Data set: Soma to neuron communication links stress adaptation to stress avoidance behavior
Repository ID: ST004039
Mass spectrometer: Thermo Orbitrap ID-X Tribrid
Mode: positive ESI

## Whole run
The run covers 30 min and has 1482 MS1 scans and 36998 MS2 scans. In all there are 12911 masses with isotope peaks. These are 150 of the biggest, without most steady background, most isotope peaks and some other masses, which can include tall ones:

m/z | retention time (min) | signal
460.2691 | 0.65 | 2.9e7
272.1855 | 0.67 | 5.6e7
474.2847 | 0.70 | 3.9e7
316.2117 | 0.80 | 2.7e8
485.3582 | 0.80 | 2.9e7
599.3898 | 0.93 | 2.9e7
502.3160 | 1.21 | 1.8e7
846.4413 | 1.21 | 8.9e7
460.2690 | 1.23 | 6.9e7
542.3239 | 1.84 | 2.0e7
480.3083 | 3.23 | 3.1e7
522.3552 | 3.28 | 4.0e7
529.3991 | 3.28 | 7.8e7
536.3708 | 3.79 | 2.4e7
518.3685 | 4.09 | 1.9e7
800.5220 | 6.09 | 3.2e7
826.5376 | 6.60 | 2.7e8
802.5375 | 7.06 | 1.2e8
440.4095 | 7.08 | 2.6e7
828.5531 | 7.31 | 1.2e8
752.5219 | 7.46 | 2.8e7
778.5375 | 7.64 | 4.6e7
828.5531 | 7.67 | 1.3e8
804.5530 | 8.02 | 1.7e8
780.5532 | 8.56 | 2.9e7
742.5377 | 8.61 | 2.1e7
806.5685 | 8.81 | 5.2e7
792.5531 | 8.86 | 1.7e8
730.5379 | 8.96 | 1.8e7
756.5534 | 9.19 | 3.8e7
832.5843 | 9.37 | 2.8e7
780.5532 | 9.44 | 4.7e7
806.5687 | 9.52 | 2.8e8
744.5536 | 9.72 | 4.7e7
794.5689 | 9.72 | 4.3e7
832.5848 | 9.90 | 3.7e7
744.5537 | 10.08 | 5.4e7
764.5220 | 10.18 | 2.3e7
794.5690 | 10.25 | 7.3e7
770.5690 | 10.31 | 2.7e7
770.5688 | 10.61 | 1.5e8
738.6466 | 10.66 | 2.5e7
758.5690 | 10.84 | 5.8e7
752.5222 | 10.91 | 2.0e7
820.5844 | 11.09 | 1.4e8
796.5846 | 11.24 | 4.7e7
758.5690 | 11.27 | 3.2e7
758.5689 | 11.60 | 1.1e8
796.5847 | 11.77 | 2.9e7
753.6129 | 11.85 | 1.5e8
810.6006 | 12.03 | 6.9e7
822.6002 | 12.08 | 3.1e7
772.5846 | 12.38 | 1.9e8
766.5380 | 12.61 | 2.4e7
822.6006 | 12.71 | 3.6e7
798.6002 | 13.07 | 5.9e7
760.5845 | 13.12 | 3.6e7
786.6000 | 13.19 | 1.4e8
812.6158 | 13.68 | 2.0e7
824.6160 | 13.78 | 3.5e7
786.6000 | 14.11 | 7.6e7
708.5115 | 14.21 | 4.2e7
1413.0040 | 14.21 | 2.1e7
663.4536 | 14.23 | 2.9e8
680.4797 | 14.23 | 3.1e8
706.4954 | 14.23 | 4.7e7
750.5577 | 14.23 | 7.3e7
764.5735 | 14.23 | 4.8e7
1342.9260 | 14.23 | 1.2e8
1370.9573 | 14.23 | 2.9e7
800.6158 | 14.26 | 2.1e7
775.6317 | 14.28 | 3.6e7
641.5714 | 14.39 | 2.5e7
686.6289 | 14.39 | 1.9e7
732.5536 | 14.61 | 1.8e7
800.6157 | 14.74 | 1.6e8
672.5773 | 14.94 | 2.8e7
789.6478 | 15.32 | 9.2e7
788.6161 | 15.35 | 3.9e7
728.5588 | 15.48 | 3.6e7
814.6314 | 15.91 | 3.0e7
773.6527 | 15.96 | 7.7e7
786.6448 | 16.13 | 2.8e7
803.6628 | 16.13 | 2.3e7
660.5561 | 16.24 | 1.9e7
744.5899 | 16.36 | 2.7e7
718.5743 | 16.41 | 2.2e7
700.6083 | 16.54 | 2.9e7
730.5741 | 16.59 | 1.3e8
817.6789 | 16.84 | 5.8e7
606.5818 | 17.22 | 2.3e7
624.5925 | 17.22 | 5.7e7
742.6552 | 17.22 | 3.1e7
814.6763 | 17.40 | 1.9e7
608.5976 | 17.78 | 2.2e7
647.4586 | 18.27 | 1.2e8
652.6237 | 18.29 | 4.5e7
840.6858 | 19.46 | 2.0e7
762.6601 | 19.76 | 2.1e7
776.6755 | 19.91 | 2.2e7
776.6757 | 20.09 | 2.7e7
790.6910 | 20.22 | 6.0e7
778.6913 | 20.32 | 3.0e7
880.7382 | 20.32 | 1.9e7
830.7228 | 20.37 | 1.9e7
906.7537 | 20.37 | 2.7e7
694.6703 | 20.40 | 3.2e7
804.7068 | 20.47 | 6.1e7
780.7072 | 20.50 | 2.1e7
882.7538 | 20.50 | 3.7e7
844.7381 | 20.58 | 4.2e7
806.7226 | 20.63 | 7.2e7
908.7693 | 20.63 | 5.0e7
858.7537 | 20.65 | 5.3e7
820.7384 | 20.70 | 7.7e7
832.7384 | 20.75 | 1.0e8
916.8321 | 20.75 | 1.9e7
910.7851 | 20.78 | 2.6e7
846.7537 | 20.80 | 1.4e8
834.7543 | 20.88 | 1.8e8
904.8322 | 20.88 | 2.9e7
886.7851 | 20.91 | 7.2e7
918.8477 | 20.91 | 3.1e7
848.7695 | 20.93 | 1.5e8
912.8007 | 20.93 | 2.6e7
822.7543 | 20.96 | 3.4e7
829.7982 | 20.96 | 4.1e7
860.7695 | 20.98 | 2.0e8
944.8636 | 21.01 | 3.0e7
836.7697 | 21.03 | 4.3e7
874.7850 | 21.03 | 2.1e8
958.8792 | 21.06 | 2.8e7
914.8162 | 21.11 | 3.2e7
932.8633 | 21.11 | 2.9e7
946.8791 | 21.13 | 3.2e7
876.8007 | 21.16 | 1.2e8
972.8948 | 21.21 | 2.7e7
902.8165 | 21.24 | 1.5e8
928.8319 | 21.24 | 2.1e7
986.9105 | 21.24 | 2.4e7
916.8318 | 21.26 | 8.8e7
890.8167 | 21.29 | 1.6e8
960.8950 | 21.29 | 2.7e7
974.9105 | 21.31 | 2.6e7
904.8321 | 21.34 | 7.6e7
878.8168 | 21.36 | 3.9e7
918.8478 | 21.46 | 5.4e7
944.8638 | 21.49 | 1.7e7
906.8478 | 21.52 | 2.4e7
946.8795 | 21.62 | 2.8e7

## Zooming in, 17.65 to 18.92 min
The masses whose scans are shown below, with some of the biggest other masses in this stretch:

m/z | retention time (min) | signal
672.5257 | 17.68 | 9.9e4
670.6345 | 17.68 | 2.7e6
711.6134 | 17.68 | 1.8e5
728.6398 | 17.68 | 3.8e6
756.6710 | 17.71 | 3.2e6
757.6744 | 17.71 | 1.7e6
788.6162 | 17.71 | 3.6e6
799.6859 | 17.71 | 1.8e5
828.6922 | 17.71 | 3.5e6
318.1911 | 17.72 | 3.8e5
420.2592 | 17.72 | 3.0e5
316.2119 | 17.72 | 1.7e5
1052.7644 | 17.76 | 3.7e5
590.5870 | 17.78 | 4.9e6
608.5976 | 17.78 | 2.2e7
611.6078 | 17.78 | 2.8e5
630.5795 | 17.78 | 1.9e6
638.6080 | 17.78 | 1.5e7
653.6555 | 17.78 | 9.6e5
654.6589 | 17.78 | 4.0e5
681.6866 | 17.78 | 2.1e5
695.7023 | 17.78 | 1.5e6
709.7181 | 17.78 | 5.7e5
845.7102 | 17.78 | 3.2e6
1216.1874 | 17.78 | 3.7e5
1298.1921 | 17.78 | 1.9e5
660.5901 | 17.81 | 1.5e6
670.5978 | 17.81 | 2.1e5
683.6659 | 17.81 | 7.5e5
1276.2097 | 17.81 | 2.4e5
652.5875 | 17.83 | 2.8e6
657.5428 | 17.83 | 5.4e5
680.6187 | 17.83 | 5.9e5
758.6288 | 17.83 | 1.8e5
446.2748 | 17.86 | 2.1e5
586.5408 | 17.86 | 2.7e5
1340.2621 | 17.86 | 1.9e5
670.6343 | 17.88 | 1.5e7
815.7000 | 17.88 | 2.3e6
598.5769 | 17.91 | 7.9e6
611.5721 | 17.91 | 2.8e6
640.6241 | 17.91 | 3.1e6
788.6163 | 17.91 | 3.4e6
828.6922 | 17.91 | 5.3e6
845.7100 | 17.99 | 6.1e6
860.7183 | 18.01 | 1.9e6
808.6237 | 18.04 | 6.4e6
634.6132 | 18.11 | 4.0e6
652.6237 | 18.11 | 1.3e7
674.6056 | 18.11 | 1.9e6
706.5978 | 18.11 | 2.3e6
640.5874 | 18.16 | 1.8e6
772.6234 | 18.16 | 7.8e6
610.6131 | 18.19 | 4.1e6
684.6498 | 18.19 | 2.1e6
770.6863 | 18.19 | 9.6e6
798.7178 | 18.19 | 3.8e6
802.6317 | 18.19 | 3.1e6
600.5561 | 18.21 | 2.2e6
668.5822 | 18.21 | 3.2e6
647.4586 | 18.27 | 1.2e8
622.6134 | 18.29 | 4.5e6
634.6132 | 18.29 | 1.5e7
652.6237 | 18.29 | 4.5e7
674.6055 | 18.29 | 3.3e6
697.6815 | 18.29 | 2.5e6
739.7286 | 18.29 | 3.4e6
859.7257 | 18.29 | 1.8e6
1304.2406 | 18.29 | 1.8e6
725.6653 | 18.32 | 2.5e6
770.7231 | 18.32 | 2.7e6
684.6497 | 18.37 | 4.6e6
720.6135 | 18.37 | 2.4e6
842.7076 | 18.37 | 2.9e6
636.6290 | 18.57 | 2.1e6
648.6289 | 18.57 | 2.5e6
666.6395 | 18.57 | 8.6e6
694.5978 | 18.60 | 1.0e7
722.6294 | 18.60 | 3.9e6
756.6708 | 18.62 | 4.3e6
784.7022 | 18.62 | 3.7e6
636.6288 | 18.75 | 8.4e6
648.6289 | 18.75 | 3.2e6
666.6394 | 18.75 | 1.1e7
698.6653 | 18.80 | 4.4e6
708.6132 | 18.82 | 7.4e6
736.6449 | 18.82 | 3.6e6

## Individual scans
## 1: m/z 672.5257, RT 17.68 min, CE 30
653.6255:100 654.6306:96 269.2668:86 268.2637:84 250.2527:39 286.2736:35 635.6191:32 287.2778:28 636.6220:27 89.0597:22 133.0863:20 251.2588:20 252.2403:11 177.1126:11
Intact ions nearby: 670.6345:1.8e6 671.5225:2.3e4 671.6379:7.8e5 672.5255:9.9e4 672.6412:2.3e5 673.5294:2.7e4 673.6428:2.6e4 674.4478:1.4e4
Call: By mass alone: 89.0597 C4H9O2+. The spectrum may be mixed.

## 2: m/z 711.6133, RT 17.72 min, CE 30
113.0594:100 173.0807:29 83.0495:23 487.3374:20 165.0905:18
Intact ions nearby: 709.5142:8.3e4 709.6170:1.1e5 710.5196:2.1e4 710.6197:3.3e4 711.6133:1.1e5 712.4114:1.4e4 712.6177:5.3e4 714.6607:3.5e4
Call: Ion formula probably C43H83O7+. This ion alone may not settle the call.
Fragment ions:
  83.0495 C5H7O+
  113.0594 C6H9O2+
  165.0905 C10H13O2+
  173.0807 C8H13O4+

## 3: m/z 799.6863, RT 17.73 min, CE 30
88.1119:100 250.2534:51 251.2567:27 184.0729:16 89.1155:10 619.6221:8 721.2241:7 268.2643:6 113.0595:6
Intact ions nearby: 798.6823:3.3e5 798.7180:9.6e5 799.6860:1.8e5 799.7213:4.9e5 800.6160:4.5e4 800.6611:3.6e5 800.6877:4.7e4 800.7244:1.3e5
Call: Likely the lipid HexCer 41:1;O2 (C47H91NO8, [M+H]+). What was isolated is the M+1 isotope of that ion. The spectrum may be mixed.

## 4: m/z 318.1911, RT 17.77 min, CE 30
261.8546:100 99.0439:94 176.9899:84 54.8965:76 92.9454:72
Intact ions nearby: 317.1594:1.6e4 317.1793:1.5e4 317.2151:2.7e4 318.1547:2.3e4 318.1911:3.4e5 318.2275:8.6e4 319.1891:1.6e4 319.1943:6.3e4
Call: Ion formula C15H28NO6+; adduct and structure open. This scan alone may not settle the call. Some main peaks are unassigned, so the spectrum may be mixed.

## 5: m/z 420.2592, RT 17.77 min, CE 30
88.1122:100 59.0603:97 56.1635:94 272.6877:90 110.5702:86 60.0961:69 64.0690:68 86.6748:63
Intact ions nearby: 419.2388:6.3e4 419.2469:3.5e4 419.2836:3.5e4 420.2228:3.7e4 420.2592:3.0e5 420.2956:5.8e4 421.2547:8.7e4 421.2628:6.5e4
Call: Ion formula probably C20H38NO8+. This scan alone may not settle the call. Some main peaks are unassigned, so the spectrum may be mixed.

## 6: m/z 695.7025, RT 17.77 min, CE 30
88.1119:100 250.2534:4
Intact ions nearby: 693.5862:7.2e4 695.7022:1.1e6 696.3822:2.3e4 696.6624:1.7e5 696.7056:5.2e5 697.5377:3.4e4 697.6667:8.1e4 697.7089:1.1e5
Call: Candidate ion formulas, none certain: C44H91N2O3+, score 0.84. The first would be C44H90N2O3 as [M+H]+. If C44H91N2O3+: fragments: 250.2534 C17H32N+, 88.1119 C5H14N+.

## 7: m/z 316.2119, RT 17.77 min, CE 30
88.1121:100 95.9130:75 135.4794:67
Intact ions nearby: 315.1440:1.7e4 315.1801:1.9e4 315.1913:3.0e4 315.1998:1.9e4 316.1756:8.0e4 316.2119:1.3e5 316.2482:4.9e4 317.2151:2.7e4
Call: Ion formula C16H30NO5+; adduct and structure open. This scan alone may not settle the call. Some main peaks are unassigned, so the spectrum may be mixed.

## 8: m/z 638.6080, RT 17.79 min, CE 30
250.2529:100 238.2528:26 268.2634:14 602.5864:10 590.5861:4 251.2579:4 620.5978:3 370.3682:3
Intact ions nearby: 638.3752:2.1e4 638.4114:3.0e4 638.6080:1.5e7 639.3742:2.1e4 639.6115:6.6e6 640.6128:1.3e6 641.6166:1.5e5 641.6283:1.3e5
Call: Likely the lipid Cer 40:1;O3 (C40H79NO4, [M+H]+).
Fragment ions:
  238.2528 C16H32N+
  250.2529 C17H32N+
  268.2634 C17H34NO+
  590.5861 C39H76NO2+ (loss of CH4O2)
  602.5864 C40H76NO2+ (loss of 2 H2O)

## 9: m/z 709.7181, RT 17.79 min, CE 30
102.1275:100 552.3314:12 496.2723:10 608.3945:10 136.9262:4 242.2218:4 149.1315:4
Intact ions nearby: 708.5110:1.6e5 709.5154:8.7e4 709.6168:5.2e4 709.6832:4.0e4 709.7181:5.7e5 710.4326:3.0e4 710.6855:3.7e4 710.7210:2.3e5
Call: By mass alone: 102.1275 C6H16N+. Candidate ion formulas, none certain: C45H93N2O3+, score 0.16.

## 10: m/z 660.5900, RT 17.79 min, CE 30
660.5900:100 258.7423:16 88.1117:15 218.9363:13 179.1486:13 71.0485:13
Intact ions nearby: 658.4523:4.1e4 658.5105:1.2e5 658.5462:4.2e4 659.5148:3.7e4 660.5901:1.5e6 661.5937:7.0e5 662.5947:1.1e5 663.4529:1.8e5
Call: Comes out with scan 8, and together they fit one molecule, C40H79NO4, as [M+H]+ there and [M+Na]+ here. So this ion is probably C40H79NNaO4+.

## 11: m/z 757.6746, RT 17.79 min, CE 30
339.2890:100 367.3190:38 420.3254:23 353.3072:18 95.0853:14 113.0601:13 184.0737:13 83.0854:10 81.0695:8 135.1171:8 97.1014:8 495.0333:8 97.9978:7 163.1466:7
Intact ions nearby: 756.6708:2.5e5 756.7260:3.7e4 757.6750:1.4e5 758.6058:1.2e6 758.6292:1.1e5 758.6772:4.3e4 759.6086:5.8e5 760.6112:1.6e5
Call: Ion formula probably C45H90NO7+. What was isolated is the M+1 isotope of that ion.

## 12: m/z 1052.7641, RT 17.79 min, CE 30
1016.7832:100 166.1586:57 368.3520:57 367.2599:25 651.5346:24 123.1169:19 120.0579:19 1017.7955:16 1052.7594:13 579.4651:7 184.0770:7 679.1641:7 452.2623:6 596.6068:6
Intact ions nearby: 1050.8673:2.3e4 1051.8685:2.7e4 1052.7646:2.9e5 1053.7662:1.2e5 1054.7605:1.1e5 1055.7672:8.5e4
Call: By mass alone: 166.1586 C11H20N+, 123.1169 C9H15+.

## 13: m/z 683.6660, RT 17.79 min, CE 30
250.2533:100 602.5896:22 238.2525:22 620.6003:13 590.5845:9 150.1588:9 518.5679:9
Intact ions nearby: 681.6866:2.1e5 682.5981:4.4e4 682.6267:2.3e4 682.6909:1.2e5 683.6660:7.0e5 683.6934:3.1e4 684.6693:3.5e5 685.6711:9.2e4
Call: Likely the lipid Cer 42:1;O3 (C42H83NO4, [M+NH4]+).
Fragment ions:
  238.2525 C16H32N+
  250.2533 C17H32N+
  590.5845 C39H76NO2+

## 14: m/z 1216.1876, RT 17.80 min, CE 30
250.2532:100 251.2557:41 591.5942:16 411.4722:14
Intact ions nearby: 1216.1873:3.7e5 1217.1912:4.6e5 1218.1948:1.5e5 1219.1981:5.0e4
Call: Tentatively the lipid Cer 39:1;O2 (C39H77NO3, [2M+H]+). This ion alone may not settle the call.
Fragment ions:
  250.2532 C17H32N+

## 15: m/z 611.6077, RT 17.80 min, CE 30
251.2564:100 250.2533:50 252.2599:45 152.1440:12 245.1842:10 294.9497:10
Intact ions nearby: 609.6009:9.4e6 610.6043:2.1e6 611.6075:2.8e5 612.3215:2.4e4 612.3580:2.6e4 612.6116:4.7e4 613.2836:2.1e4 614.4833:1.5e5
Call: Ion formula probably C38H79N2O3+. Some main peaks are unassigned, so the spectrum may be mixed.

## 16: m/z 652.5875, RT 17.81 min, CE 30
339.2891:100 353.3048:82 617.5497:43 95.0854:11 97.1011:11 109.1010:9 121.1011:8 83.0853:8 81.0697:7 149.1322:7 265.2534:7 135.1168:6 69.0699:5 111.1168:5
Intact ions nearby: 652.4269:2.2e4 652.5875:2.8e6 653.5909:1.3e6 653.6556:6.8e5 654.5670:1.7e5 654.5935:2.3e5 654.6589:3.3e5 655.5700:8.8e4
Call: Lipid: DG 18:1_19:1 (C40H74O5, [M+NH4]+). Chain lengths come from the fragments; sn-positions and double-bond positions are open.
Fragment ions:
  69.0699 C5H9+
  81.0697 C6H9+
  83.0853 C6H11+
  95.0854 C7H11+
  97.1011 C7H13+
  109.1010 C8H13+
  111.1168 C8H15+
  121.1011 C9H13+
  135.1168 C10H15+
  149.1322 C11H17+
  339.2891 C21H39O3+
  353.3048 C22H41O3+
  617.5497 C40H73O4+ (loss of H2O + NH3)

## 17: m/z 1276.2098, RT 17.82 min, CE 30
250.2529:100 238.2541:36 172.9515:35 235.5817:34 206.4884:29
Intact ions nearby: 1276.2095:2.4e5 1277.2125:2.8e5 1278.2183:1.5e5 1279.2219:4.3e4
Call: Appears at about the same time as scan 8, and together they fit one molecule, C40H79NO4, as [M+H]+ there and [2M+H]+ here. So this ion is probably C80H159N2O8+.

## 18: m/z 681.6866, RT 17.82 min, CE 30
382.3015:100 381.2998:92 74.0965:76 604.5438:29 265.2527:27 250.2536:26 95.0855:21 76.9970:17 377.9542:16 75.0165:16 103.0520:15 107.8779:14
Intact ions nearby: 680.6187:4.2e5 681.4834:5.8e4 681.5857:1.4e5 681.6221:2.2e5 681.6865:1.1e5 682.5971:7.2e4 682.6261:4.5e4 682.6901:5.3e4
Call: By mass alone: 95.0855 C7H11+, 74.0965 C4H12N+. The spectrum may be mixed.

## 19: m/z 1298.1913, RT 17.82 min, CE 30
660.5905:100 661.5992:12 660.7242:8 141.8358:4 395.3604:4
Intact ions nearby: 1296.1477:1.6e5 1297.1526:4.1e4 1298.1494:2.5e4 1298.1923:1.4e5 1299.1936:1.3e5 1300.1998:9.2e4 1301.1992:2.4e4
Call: Comes out with scan 8, and together they fit one molecule, C40H79NO4, as [M+H]+ there and [2M+Na]+ here. The ion is then C80H158N2NaO8+.

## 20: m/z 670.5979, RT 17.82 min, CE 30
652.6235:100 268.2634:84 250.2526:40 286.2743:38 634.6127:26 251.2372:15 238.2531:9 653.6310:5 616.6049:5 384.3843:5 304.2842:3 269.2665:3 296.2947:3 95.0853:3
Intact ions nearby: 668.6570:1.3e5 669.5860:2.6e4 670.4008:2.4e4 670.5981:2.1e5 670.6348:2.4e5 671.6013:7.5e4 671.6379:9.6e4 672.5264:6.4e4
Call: Ion formula probably C40H80NO6+. This ion alone may not settle the call. The spectrum may be mixed.
Fragment ions:
  238.2531 C16H32N+
  250.2526 C17H32N+
  251.2372 C17H31O+
  268.2634 C17H34NO+
  286.2743 C17H36NO2+

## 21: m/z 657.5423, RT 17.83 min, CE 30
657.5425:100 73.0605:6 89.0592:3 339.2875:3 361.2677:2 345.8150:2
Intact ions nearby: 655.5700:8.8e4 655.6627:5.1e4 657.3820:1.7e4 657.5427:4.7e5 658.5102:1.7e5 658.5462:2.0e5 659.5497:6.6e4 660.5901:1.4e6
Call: Appears at about the same time as scan 16, and the two masses fit one molecule, C40H74O5, as [M+NH4]+ there and [M+Na]+ here. That would make the ion C40H74NaO5+.

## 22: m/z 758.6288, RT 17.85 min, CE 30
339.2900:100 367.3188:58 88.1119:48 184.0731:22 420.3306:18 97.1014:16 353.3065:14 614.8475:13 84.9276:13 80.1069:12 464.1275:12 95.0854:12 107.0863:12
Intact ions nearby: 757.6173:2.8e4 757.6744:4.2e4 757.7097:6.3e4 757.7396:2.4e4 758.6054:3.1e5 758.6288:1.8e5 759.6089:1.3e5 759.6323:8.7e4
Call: By mass alone: 97.1014 C7H13+, 95.0854 C7H11+, 88.1119 C5H14N+. The spectrum may be mixed.

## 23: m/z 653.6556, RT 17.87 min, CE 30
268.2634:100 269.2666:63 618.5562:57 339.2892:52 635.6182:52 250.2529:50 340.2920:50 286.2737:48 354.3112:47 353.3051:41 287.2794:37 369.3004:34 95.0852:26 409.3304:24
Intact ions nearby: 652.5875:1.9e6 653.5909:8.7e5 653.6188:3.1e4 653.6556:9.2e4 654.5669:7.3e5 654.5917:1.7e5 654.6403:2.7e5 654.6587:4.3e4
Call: Tentatively the lipid Cer 41:1;O2 (C41H81NO3, [M+NH4]+). The spectrum may be mixed.
Fragment ions:
  95.0852 C7H11+
  250.2529 C17H32N+
  268.2634 C17H34NO+
  286.2737 C17H36NO2+
  339.2892 C21H39O3+
  353.3051 C22H41O3+

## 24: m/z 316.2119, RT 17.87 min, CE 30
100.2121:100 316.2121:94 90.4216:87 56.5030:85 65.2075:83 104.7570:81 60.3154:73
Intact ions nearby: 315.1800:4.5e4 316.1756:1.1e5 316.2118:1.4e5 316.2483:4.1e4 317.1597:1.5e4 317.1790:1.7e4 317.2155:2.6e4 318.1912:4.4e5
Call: Ion formula probably C16H30NO5+. This scan alone may not settle the call. Some main peaks are unassigned, so the spectrum may be mixed. The spectrum may be mixed.

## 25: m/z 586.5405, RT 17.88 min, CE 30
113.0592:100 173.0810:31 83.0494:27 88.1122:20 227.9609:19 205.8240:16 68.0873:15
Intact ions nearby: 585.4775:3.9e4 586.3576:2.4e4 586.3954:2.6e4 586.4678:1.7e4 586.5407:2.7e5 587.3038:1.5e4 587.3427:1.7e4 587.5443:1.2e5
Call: Ion formula probably C35H72NO5+. This scan alone may not settle the call.
Fragment ions:
  83.0494 C5H7O+
  113.0592 C6H9O2+
  173.0810 C8H13O4+

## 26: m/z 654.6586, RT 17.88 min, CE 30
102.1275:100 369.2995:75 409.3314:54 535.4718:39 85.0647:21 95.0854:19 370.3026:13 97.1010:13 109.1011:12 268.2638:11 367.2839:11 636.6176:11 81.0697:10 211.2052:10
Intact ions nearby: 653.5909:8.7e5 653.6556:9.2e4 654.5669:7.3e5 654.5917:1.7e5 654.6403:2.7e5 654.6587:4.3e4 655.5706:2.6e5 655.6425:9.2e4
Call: Ion formula probably C41H85N2O3+. What was isolated is the M+1 isotope of that ion. The spectrum may be mixed.

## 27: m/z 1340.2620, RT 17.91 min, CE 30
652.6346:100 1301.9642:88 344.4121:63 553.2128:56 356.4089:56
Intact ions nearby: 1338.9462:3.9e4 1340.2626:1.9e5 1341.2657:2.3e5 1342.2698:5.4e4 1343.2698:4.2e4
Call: Ion formula probably C82H167N2O10+. This ion alone may not settle the call. Some main peaks are unassigned, so the spectrum may be mixed.

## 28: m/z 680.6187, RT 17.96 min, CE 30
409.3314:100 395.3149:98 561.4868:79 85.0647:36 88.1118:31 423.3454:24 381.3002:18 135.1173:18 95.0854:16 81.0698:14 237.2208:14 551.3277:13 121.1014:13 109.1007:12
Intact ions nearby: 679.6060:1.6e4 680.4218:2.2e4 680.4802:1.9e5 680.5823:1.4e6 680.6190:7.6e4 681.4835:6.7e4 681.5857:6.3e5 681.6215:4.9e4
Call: Ion formula probably C42H82NO5+. The spectrum may be mixed.
Fragment ions:
  81.0698 C6H9+
  85.0647 C5H9O+
  95.0854 C7H11+
  109.1007 C8H13+
  121.1014 C9H13+
  135.1173 C10H15+
  237.2208 C16H29O+
  381.3002 C23H41O4+
  395.3149 C24H43O4+
  409.3314 C25H45O4+
  423.3454 C26H47O4+

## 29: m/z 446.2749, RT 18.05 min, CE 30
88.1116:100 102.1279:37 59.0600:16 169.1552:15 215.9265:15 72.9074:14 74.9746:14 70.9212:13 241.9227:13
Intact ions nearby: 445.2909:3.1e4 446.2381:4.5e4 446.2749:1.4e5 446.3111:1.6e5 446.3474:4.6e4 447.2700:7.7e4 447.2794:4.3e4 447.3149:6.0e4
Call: By mass alone: 102.1279 C6H16N+, 88.1116 C5H14N+, 59.0600 C2H7N2+. The spectrum may be mixed.

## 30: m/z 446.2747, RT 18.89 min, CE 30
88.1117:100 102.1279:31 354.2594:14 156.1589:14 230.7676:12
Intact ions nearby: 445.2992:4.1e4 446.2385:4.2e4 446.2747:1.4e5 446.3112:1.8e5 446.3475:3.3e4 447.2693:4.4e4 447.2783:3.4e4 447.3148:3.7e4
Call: By mass alone: 102.1279 C6H16N+, 88.1117 C5H14N+. The spectrum may be mixed.

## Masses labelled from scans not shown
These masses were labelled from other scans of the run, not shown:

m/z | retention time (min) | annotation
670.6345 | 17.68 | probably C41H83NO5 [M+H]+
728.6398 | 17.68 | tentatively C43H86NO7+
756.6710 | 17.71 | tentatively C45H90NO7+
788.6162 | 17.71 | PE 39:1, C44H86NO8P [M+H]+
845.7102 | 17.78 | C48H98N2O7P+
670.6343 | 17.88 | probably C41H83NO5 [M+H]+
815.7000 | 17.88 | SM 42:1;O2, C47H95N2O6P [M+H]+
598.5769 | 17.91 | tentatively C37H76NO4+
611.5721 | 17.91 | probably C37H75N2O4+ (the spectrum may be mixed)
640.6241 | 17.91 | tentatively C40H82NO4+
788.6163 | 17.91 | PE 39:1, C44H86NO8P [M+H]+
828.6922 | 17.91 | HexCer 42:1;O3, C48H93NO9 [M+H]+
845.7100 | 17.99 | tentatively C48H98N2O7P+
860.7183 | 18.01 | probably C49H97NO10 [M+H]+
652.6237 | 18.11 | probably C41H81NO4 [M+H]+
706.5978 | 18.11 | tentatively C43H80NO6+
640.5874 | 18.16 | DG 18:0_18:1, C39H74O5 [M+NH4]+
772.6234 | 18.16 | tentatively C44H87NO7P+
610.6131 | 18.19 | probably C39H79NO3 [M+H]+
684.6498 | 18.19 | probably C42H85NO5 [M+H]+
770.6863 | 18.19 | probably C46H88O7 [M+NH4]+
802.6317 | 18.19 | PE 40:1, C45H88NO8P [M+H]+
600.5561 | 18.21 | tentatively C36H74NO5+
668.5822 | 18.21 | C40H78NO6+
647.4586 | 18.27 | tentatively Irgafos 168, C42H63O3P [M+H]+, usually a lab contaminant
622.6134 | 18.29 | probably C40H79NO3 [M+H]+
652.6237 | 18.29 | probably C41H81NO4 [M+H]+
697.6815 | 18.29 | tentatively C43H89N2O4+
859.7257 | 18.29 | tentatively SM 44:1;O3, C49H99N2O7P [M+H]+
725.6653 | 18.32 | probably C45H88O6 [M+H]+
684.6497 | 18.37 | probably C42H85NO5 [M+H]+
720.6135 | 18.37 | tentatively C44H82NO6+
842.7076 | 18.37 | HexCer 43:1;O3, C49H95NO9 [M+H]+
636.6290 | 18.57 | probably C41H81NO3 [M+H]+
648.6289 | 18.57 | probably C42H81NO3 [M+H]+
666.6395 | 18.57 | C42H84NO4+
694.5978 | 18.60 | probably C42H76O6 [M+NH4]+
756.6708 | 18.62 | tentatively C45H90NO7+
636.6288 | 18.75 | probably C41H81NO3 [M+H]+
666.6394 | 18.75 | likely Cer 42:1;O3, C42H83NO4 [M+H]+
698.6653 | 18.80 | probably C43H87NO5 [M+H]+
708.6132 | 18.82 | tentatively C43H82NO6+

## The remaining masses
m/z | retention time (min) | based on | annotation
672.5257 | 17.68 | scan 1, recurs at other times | unlabelled (perhaps background, or a peak's tail)
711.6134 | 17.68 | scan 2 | tentatively C43H83O7+
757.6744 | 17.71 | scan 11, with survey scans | probably an isotope peak of 756.6710
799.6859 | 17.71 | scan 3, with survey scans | probably an isotope peak of 798.6822
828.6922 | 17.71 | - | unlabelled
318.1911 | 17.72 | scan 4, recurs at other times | probably C15H28NO6+ (the spectrum may be mixed) (perhaps background, or a peak's tail)
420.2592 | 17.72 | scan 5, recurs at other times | tentatively C20H38NO8+ (the spectrum may be mixed) (perhaps background, or a peak's tail)
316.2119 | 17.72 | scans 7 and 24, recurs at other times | probably C16H30NO5+ (the spectrum may be mixed) (perhaps background, or a peak's tail)
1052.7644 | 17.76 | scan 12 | unlabelled
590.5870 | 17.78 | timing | probably [M+H-H2O]+ of the molecule that gives 1216.1874 (tentatively Cer 39:1;O2)
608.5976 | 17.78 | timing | probably [M+H]+ of the molecule that gives 1216.1874 (tentatively Cer 39:1;O2)
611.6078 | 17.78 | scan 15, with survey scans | probably an isotope peak of 608.5976, and not the ion that its scan alone suggests
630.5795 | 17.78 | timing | probably [M+Na]+ of the molecule that gives 1216.1874 (tentatively Cer 39:1;O2)
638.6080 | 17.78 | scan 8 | likely Cer 40:1;O3, C40H79NO4 [M+H]+
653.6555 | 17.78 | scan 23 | tentatively Cer 41:1;O2, C41H81NO3 [M+NH4]+ (the spectrum may be mixed)
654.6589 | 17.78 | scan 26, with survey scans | probably an isotope peak of 653.6555
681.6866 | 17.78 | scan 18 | unlabelled
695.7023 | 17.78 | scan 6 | unlabelled
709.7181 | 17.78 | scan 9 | unlabelled
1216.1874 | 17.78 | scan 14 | tentatively Cer 39:1;O2, C39H77NO3 [2M+H]+
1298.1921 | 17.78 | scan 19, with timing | probably [2M+Na]+ of the molecule that gives 638.6080 (likely Cer 40:1;O3)
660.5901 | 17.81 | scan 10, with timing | probably [M+Na]+ of the molecule that gives 638.6080 (likely Cer 40:1;O3)
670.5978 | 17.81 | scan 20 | tentatively C40H80NO6+ (the spectrum may be mixed)
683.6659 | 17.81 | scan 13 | likely Cer 42:1;O3, C42H83NO4 [M+NH4]+
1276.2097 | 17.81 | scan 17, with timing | probably [2M+H]+ of the molecule that gives 638.6080 (likely Cer 40:1;O3)
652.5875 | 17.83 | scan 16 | DG 18:1_19:1, C40H74O5 [M+NH4]+
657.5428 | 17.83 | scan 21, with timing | probably [M+Na]+ of the molecule that gives 652.5875 (DG 18:1_19:1)
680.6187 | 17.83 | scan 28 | tentatively C42H82NO5+ (the spectrum may be mixed)
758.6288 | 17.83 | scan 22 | unlabelled
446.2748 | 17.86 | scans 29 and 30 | unlabelled
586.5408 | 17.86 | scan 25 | tentatively C35H72NO5+
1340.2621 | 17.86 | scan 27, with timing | probably [2M+H]+ of the molecule that gives 670.6343 (C41H83NO5)
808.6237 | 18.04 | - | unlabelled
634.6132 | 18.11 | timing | probably [M+H-H2O]+ of the molecule that gives 652.6237 (C41H81NO4)
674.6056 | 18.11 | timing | probably [M+Na]+ of the molecule that gives 652.6237 (C41H81NO4)
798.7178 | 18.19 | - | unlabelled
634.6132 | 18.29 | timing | probably [M+H-H2O]+ of the molecule that gives 652.6237 (C41H81NO4)
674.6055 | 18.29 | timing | probably [M+Na]+ of the molecule that gives 652.6237 (C41H81NO4)
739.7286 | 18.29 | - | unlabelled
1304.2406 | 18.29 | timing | probably [2M+H]+ of the molecule that gives 652.6237 (C41H81NO4)
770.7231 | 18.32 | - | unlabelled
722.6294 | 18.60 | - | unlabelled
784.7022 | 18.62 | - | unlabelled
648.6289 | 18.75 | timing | probably [M+H-H2O]+ of the molecule that gives 666.6394 (likely Cer 42:1;O3)
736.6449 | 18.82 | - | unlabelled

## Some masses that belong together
- At 17.78 min, 4 masses probably come from one molecule, likely Cer 40:1;O3 (C40H79NO4): 638.6080 [M+H]+, 660.5901 [M+Na]+, 1276.2097 [2M+H]+ and 1298.1921 [2M+Na]+.
- At 17.78 min, 4 masses probably come from one molecule, tentatively Cer 39:1;O2 (C39H77NO3): 1216.1874 [2M+H]+, 608.5976 [M+H]+, 630.5795 [M+Na]+ and 590.5870 [M+H-H2O]+.
- At 17.83 min, 2 masses probably come from one molecule, DG 18:1_19:1 (C40H74O5): 652.5875 [M+NH4]+ and 657.5428 [M+Na]+.
- At 17.88 min, 2 masses probably come from one molecule, C41H83NO5: 670.6343 [M+H]+ and 1340.2621 [2M+H]+.
- At 18.11 min, 3 masses probably come from one molecule, C41H81NO4: 652.6237 [M+H]+, 674.6056 [M+Na]+ and 634.6132 [M+H-H2O]+.
- At 18.29 min, 4 masses probably come from one molecule, C41H81NO4: 652.6237 [M+H]+, 674.6055 [M+Na]+, 634.6132 [M+H-H2O]+ and 1304.2406 [2M+H]+.
- At 18.75 min, 2 masses probably come from one molecule, likely Cer 42:1;O3 (C42H83NO4): 666.6394 [M+H]+ and 648.6289 [M+H-H2O]+.